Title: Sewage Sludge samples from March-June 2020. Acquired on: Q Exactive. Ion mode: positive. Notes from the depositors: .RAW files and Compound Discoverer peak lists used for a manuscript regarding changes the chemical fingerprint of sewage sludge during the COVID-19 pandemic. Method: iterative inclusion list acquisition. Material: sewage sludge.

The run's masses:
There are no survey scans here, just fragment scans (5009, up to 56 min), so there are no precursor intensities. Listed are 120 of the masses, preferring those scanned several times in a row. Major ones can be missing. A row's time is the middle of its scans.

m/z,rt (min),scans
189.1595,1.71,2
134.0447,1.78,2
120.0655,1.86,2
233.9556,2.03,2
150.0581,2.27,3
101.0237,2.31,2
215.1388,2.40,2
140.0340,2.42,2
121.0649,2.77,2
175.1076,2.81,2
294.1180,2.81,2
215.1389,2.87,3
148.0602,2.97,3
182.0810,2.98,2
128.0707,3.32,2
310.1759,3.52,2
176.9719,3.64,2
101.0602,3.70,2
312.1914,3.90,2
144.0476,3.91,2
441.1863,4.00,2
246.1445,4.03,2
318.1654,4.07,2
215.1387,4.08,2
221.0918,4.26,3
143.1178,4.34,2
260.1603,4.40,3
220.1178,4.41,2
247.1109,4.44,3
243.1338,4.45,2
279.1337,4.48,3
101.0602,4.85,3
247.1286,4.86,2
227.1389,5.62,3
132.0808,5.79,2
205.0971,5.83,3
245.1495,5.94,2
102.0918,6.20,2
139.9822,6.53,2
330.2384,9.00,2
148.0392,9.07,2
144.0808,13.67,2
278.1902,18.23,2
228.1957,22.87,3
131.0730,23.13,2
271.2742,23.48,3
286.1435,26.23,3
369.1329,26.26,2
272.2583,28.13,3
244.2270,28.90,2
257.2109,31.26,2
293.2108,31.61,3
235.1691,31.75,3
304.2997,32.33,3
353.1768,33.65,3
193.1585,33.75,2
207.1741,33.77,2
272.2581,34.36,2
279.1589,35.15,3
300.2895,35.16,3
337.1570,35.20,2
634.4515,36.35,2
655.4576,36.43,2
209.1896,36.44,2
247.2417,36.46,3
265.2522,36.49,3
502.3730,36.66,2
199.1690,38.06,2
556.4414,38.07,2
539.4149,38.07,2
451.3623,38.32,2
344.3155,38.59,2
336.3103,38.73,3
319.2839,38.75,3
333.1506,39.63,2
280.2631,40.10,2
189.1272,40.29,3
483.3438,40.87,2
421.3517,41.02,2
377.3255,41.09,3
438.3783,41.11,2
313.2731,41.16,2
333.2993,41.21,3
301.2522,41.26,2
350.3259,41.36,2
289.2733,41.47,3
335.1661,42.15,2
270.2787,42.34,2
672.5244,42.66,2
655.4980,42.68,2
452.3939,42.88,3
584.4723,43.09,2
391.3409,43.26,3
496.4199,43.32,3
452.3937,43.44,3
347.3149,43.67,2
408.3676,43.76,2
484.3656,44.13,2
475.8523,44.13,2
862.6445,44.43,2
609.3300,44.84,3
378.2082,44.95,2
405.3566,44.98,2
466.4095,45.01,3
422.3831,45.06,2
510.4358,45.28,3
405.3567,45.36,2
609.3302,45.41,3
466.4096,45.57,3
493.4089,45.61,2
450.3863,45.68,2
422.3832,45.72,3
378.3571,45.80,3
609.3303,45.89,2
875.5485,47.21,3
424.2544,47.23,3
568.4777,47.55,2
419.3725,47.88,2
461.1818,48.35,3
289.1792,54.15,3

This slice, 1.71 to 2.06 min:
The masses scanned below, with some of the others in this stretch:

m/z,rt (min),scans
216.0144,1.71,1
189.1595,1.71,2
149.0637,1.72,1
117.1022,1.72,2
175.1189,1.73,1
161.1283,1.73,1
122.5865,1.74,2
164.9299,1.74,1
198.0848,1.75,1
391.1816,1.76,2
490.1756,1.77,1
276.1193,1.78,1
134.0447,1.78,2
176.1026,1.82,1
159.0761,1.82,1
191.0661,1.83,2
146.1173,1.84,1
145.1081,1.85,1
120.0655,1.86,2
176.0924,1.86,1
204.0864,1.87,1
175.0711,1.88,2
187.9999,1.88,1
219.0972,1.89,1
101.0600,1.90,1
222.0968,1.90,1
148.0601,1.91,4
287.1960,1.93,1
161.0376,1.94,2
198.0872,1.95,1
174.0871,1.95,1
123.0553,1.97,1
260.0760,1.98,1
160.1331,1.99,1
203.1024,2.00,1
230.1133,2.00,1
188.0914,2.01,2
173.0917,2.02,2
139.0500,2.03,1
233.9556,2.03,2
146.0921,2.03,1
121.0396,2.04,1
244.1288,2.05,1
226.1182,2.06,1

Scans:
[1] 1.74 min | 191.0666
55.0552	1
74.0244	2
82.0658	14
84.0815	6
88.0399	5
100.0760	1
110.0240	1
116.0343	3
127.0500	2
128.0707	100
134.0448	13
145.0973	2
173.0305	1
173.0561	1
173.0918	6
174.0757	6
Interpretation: C6H11N2O5+; most likely C6H10N2O5 as [M+H]+. No structure assigned.

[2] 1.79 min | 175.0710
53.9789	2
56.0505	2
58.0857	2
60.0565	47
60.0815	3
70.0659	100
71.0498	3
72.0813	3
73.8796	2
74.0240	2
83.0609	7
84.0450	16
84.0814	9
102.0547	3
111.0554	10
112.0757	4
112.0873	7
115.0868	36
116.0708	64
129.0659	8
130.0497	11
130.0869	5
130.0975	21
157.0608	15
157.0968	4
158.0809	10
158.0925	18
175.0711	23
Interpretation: Ion formula C6H11N2O4+; adduct and structure open. Class: Carboxylic acids and derivatives.
Fragment ions:
- 175.0711 precursor
- 157.0608 C6H9N2O3+ loss of H2O
- 130.0497 C5H8NO3+ loss of CH3NO
- 129.0659 C5H9N2O2+ loss of CH2O2
- 116.0708 C5H10NO2+ loss of CHNO2
- 111.0554 C5H7N2O+ loss of CH2O2 + H2O
- 84.0814 C5H10N+ loss of CHNO4
- 84.0450 C4H6NO+ loss of C2H5NO3
- 83.0609 C4H7N2+ loss of C2H4O4
- 70.0659 C4H8N+

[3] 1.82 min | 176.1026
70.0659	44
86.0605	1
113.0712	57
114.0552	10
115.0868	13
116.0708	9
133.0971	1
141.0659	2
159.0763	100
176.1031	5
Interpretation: [M+H]+, C6H13N3O3, C(=O)(O)C(N)CCCNC(=N)O, Citrulline [level 2].
Fragment ions:
- 176.1031 precursor
- 159.0763 C6H11N2O3+ loss of NH3
- 141.0659 C6H9N2O2+ loss of H2O + NH3
- 133.0971 C5H13N2O2+ loss of HNCO
- 116.0708 C5H10NO2+ (piece *CCCC(N)C(=O)O)
- 115.0868 C5H11N2O+ loss of CH3NO2
- 114.0552 C5H8NO2+ loss of CH6N2O
- 113.0712 C5H9N2O+ loss of CH5NO2
- 86.0605 C4H8NO+ loss of C2H6N2O2
- 70.0659 C4H8N+

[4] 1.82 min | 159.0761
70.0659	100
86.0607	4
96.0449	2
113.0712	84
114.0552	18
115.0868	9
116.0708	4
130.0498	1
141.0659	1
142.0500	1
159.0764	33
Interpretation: Elutes with scan 3, and the two masses fit one molecule, C6H13N3O3, as [M+H]+ there and [M+H-NH3]+ here. That would make the ion C6H11N2O3+.
Candidates for C6H10N2O3 [M+H]+, with the chance of each:
- NC(CCCN=C=O)C(=O)O (in silico) 0.09
- 2-oxo-1,3-diazepane-4-carboxylic acid, O=C1NCCCC(C(=O)O)N1 0.07
- not listed 0.84
Fragment ions:
- 159.0764 precursor
- 116.0708 C5H10NO2+ loss of HNCO
- 115.0868 C5H11N2O+ loss of CO2
- 114.0552 C5H8NO2+ loss of CH3NO
- 113.0712 C5H9N2O+ loss of CH2O2
- 70.0659 C4H8N+ loss of C2H3NO3

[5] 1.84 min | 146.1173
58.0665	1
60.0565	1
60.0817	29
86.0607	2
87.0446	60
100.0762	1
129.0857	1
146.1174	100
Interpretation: [M]+ of C7H16NO2; best candidate, uncertain: Deoxycarnitine, C[N+](C)(C)CCCC(=O)O.
Candidates for C7H16NO2 [M]+, with the chance of each:
- Deoxycarnitine, C[N+](C)(C)CCCC(=O)O 0.62
- Acetylcholine, CC(=O)OCC[N+](C)(C)C 0.10
- not listed 0.28
Fragment ions:
- 146.1174 precursor
- 87.0446 C4H7O2+ loss of C3H9N
- 60.0817 C3H10N+ loss of C4H6O2

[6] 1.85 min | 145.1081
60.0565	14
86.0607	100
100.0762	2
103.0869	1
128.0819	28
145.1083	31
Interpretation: Likely 4-guanidinobutanamide, NC(=O)CCCN=C(N)N (C5H12N4O, [M+H]+). Class: Carboxylic acids and derivatives.
Candidates for C5H12N4O [M+H]+, with the chance of each:
- 4-guanidinobutanamide, NC(=O)CCCN=C(N)N 0.85
- 4-(hydrazinylmethylideneamino)butanamide, NN=CNCCCC(N)=O 0.04
- not listed 0.11
Fragment ions:
- 145.1083 precursor
- 128.0819 C5H10N3O+ loss of NH3
- 86.0607 C4H8NO+ (piece *CCCC(N)=O)

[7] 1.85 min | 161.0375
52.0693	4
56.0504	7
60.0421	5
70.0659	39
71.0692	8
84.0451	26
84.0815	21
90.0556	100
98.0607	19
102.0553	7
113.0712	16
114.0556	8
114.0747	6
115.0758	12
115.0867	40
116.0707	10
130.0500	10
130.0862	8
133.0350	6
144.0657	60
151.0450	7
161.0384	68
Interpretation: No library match. No confident formula. Small ions: 114.0556 C5H8NO2+, 113.0712 C5H9N2O+, 102.0553 C4H8NO2+, 98.0607 C5H8NO+, 84.0451 C4H6NO+. Often a marker: 84.0451 (glutamate or glutamine fragment); isomers are possible.

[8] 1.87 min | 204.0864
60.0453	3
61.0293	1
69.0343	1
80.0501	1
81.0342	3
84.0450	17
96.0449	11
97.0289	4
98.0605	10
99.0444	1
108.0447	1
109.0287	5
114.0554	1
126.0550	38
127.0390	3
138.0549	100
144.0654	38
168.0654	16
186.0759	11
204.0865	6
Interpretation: Ion formula C8H14NO5+; adduct and structure open.
Fragment ions:
- 204.0865 precursor
- 186.0759 C8H12NO4+ loss of H2O
- 168.0654 C8H10NO3+ loss of 2 H2O
- 144.0654 C6H10NO3+ loss of C2H4O2
- 138.0549 C7H8NO2+
- 126.0550 C6H8NO2+ loss of C2H6O3
- 109.0287 C6H5O2+
- 98.0605 C5H8NO+
- 97.0289 C5H5O2+
- 96.0449 C5H6NO+
- 84.0450 C4H6NO+

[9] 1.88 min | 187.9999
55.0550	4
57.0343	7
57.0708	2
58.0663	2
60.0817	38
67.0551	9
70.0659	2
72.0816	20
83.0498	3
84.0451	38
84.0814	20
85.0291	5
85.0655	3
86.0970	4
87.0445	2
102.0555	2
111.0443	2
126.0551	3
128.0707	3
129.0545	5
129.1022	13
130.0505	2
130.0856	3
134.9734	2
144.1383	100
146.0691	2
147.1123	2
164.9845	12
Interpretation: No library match. No confident formula.

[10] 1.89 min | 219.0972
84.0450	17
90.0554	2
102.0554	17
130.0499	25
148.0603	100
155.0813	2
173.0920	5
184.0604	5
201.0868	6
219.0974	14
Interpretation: Likely Alanine glutamate, CC(N)C(=O)NC(CCC(=O)O)C(=O)O or a close isomer (C8H14N2O5, [M+H]+).
Fragment ions:
- 219.0974 precursor
- 201.0868 C8H13N2O4+ loss of H2O
- 184.0604 C8H10NO4+ loss of H2O + NH3
- 173.0920 C7H13N2O3+ loss of CH2O2
- 148.0603 C5H10NO4+ loss of C3H5NO
- 130.0499 C5H8NO3+ loss of C3H7NO2
- 102.0554 C4H8NO2+
- 84.0450 C4H6NO+

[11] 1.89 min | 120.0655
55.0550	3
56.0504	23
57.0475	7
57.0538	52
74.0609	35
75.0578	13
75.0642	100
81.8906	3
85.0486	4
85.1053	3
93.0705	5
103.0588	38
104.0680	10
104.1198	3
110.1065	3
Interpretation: C4H10NO3+; most likely C4H9NO3 as [M+H]+. No structure assigned. Much of the strong signal is not assigned to this ion.

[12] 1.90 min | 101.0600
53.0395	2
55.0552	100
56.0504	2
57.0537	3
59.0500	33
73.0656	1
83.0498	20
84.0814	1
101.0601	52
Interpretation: C5H9O2+; most likely C5H8O2 as [M+H]+. No structure assigned.
Candidates for C5H8O2 [M+H]+, with the chance of each:
- 5-valerolactone, O=C1CCCCO1 0.33
- Gamma-Valerolactone, CC1CCC(=O)O1 0.05
- not listed 0.62
Fragment ions:
- 101.0601 precursor
- 83.0498 C5H7O+ loss of H2O
- 59.0500 C3H7O+ loss of C2H2O
- 55.0552 C4H7+ loss of CH2O2

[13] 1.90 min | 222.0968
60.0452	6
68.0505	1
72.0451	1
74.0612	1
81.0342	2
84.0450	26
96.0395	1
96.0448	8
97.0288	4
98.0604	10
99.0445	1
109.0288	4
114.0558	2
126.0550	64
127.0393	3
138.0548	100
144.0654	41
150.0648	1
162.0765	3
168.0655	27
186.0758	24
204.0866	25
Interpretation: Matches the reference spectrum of N-acetylglucosamine. Formula C8H15NO6, ion [M+H]+, structure CC(O)=NC1C(O)OC(CO)C(O)C1O. Could also be N-Acetyl-D-Mannosamine (CC(O)=NC(C=O)C(O)C(O)C(O)CO).
Fragment ions:
- 204.0866 C8H14NO5+ loss of H2O
- 186.0758 C8H12NO4+ loss of 2 H2O
- 168.0655 C8H10NO3+ loss of 3 H2O
- 162.0765 C6H12NO4+ loss of C2H4O2
- 144.0654 C6H10NO3+ loss of C2H6O3
- 138.0548 C7H8NO2+
- 127.0393 C6H7O3+
- 126.0550 C6H8NO2+
- 114.0558 C5H8NO2+
- 109.0288 C6H5O2+
- 98.0604 C5H8NO+
- 97.0288 C5H5O2+
- 96.0448 C5H6NO+
- 84.0450 C4H6NO+
- 81.0342 C5H5O+
- 72.0451 C3H6NO+
- 60.0452 C2H6NO+

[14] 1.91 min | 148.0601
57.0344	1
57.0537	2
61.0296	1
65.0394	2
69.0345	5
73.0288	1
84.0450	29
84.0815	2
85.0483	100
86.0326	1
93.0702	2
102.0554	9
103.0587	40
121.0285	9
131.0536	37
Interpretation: Ion formula C5H10NO4+; adduct and structure open. May be an in-source fragment.

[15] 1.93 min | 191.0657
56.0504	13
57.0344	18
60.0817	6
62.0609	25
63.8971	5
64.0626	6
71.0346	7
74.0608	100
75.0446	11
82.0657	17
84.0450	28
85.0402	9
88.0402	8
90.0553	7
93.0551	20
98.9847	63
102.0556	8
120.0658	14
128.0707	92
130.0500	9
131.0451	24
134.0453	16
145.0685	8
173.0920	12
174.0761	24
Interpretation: C6H11N2O5+; most likely C6H10N2O5 as [M+H]+. No structure assigned. This scan alone may not settle the call.
Fragment ions:
- 134.0453 C4H8NO4+ loss of C2H3NO
- 131.0451 C4H7N2O3+ loss of C2H4O2
- 130.0500 C5H8NO3+ loss of CH3NO2
- 120.0658 C4H10NO3+ loss of C2HNO2
- 102.0556 C4H8NO2+ loss of C2H3NO3
- 93.0551 C3H9O3+ loss of C3H2N2O2
- 90.0553 C3H8NO2+
- 88.0402 C3H6NO2+
- 85.0402 C3H5N2O+
- 84.0450 C4H6NO+
- 82.0657 C5H8N+
- 75.0446 C3H7O2+
- 74.0608 C3H8NO+
- 62.0609 C2H8NO+
- 60.0817 C3H10N+
- 57.0344 C3H5O+
- 56.0504 C3H6N+

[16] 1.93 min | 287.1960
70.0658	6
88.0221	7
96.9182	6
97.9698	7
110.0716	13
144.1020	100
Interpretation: Tentative composition C14H27N2O4+.
Fragment ions:
- 144.1020 C7H14NO2+
- 70.0658 C4H8N+

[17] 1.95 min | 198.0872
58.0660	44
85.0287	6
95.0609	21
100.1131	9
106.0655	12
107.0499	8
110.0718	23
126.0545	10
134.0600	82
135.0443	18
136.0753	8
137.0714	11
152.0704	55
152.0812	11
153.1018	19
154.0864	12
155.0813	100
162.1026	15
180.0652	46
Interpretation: C8H12N3O3+; most likely C8H11N3O3 as [M+H]+. No structure assigned.

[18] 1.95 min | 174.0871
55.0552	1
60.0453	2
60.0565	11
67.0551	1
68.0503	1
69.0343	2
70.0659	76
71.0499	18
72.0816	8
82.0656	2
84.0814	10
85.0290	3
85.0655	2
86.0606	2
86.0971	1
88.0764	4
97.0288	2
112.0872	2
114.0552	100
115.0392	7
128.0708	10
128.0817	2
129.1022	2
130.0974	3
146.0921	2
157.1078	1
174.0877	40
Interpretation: [M+H]+ of C6H11N3O3; best candidate, uncertain: 2-oxoarginine, N=C(N)NCCCC(=O)C(=O)O.
Candidates for C6H11N3O3 [M+H]+, with the chance of each:
- 2-oxoarginine, N=C(N)NCCCC(=O)C(=O)O 0.69
- not listed 0.31
Fragment ions:
- 174.0877 precursor
- 115.0392 C5H7O3+ loss of CH5N3
- 114.0552 C5H8NO2+ loss of CH4N2O
- 84.0814 C5H10N+ loss of CH2N2O3
- 72.0816 C4H10N+
- 71.0499 C4H7O+
- 70.0659 C4H8N+

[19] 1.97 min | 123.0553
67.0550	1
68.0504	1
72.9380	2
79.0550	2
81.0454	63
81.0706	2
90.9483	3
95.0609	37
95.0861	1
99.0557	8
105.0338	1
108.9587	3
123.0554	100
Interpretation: Likely imidazole propionate, O=C(O)CCc1c[nH]cn1 (C6H8N2O2, [M+H-H2O]+). Class: Azoles.
Candidates for C6H8N2O2 [M+H-H2O]+, with the chance of each:
- imidazole propionate, O=C(O)CCc1c[nH]cn1 0.81
- not listed 0.19
Fragment ions:
- 123.0554 precursor
- 95.0609 C5H7N2+ loss of CO
- 81.0454 C4H5N2+ loss of C2H2O

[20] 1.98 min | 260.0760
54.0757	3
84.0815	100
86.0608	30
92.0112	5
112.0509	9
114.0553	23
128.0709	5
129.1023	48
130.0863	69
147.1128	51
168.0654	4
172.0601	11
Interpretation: Tentative composition C10H14NO7+. Another ion of the same compound would help confirm this.
Fragment ions:
- 172.0601 C7H10NO4+ loss of C3H4O3
- 168.0654 C8H10NO3+ loss of C2H4O4
- 130.0863 C6H12NO2+
- 128.0709 C6H10NO2+
- 114.0553 C5H8NO2+
- 86.0608 C4H8NO+
- 84.0815 C5H10N+

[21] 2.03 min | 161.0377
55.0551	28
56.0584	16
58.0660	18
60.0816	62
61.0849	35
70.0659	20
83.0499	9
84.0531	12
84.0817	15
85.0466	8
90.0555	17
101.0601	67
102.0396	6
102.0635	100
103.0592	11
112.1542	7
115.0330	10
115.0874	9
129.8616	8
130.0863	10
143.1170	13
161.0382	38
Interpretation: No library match. No confident formula. Precursor loses CH2O2 to 115.0330. Small ions: 101.0601 C5H9O2+, 83.0499 C5H7O+.

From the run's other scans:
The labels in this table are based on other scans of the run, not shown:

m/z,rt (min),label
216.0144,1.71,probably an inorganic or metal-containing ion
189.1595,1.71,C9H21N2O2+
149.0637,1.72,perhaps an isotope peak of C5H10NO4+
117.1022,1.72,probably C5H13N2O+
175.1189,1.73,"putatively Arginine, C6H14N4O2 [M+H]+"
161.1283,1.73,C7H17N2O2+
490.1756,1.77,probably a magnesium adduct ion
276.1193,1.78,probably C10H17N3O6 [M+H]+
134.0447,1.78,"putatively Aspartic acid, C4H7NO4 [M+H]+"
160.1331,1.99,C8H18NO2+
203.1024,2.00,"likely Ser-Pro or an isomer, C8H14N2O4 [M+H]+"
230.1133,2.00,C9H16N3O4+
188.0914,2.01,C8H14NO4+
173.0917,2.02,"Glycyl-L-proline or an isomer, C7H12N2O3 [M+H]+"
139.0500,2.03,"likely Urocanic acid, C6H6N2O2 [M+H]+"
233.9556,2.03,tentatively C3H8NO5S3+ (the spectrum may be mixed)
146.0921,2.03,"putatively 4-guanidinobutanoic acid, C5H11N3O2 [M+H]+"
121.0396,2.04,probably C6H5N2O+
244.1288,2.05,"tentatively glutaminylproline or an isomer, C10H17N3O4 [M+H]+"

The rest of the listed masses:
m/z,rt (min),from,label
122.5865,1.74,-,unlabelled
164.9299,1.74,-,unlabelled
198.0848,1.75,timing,probably [M+Na]+ of the molecule that gives 176.1026 (putatively Citrulline)
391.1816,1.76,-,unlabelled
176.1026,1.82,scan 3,"putatively Citrulline, C6H13N3O3 [M+H]+"
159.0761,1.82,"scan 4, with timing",probably [M+H-NH3]+ of the molecule that gives 176.1026 (putatively Citrulline)
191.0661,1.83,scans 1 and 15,probably C6H10N2O5 [M+H]+
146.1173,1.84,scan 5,"tentatively Deoxycarnitine, C7H16NO2 [M]+"
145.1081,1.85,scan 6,"likely 4-guanidinobutanamide, C5H12N4O [M+H]+"
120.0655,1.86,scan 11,probably C4H9NO3 [M+H]+ (the spectrum may be mixed)
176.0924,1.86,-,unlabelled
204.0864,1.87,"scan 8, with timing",probably [M+H-H2O]+ of the molecule that gives 222.0968 (putatively N-acetylglucosamine or an isomer)
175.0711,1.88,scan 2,C6H11N2O4+
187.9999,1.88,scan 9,unlabelled
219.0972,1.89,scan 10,"likely Alanine glutamate or an isomer, C8H14N2O5 [M+H]+"
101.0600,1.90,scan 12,probably C5H8O2 [M+H]+
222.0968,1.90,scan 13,"putatively N-acetylglucosamine or an isomer, C8H15NO6 [M+H]+"
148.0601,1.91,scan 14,probably C5H10NO4+
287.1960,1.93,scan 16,tentatively C14H27N2O4+
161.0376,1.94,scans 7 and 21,unlabelled
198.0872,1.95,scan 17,probably C8H11N3O3 [M+H]+
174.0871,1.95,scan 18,"tentatively 2-oxoarginine, C6H11N3O3 [M+H]+"
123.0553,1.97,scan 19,"likely imidazole propionate, C6H8N2O2 [M+H-H2O]+"
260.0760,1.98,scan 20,tentatively C10H14NO7+
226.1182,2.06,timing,probably [M+H-H2O]+ of the molecule that gives 244.1288 (tentatively glutaminylproline or an isomer)

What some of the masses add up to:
- At 1.82 min, 3 masses probably come from one molecule, putatively Citrulline (C6H13N3O3): 176.1026 [M+H]+, 198.0848 [M+Na]+ and 159.0761 [M+H-NH3]+.
- At 1.90 min, 2 masses probably come from one molecule, putatively N-acetylglucosamine or an isomer (C8H15NO6): 222.0968 [M+H]+ and 204.0864 [M+H-H2O]+.
- At 2.05 min, 2 masses probably come from one molecule, tentatively glutaminylproline or an isomer (C10H17N3O4): 244.1288 [M+H]+ and 226.1182 [M+H-H2O]+.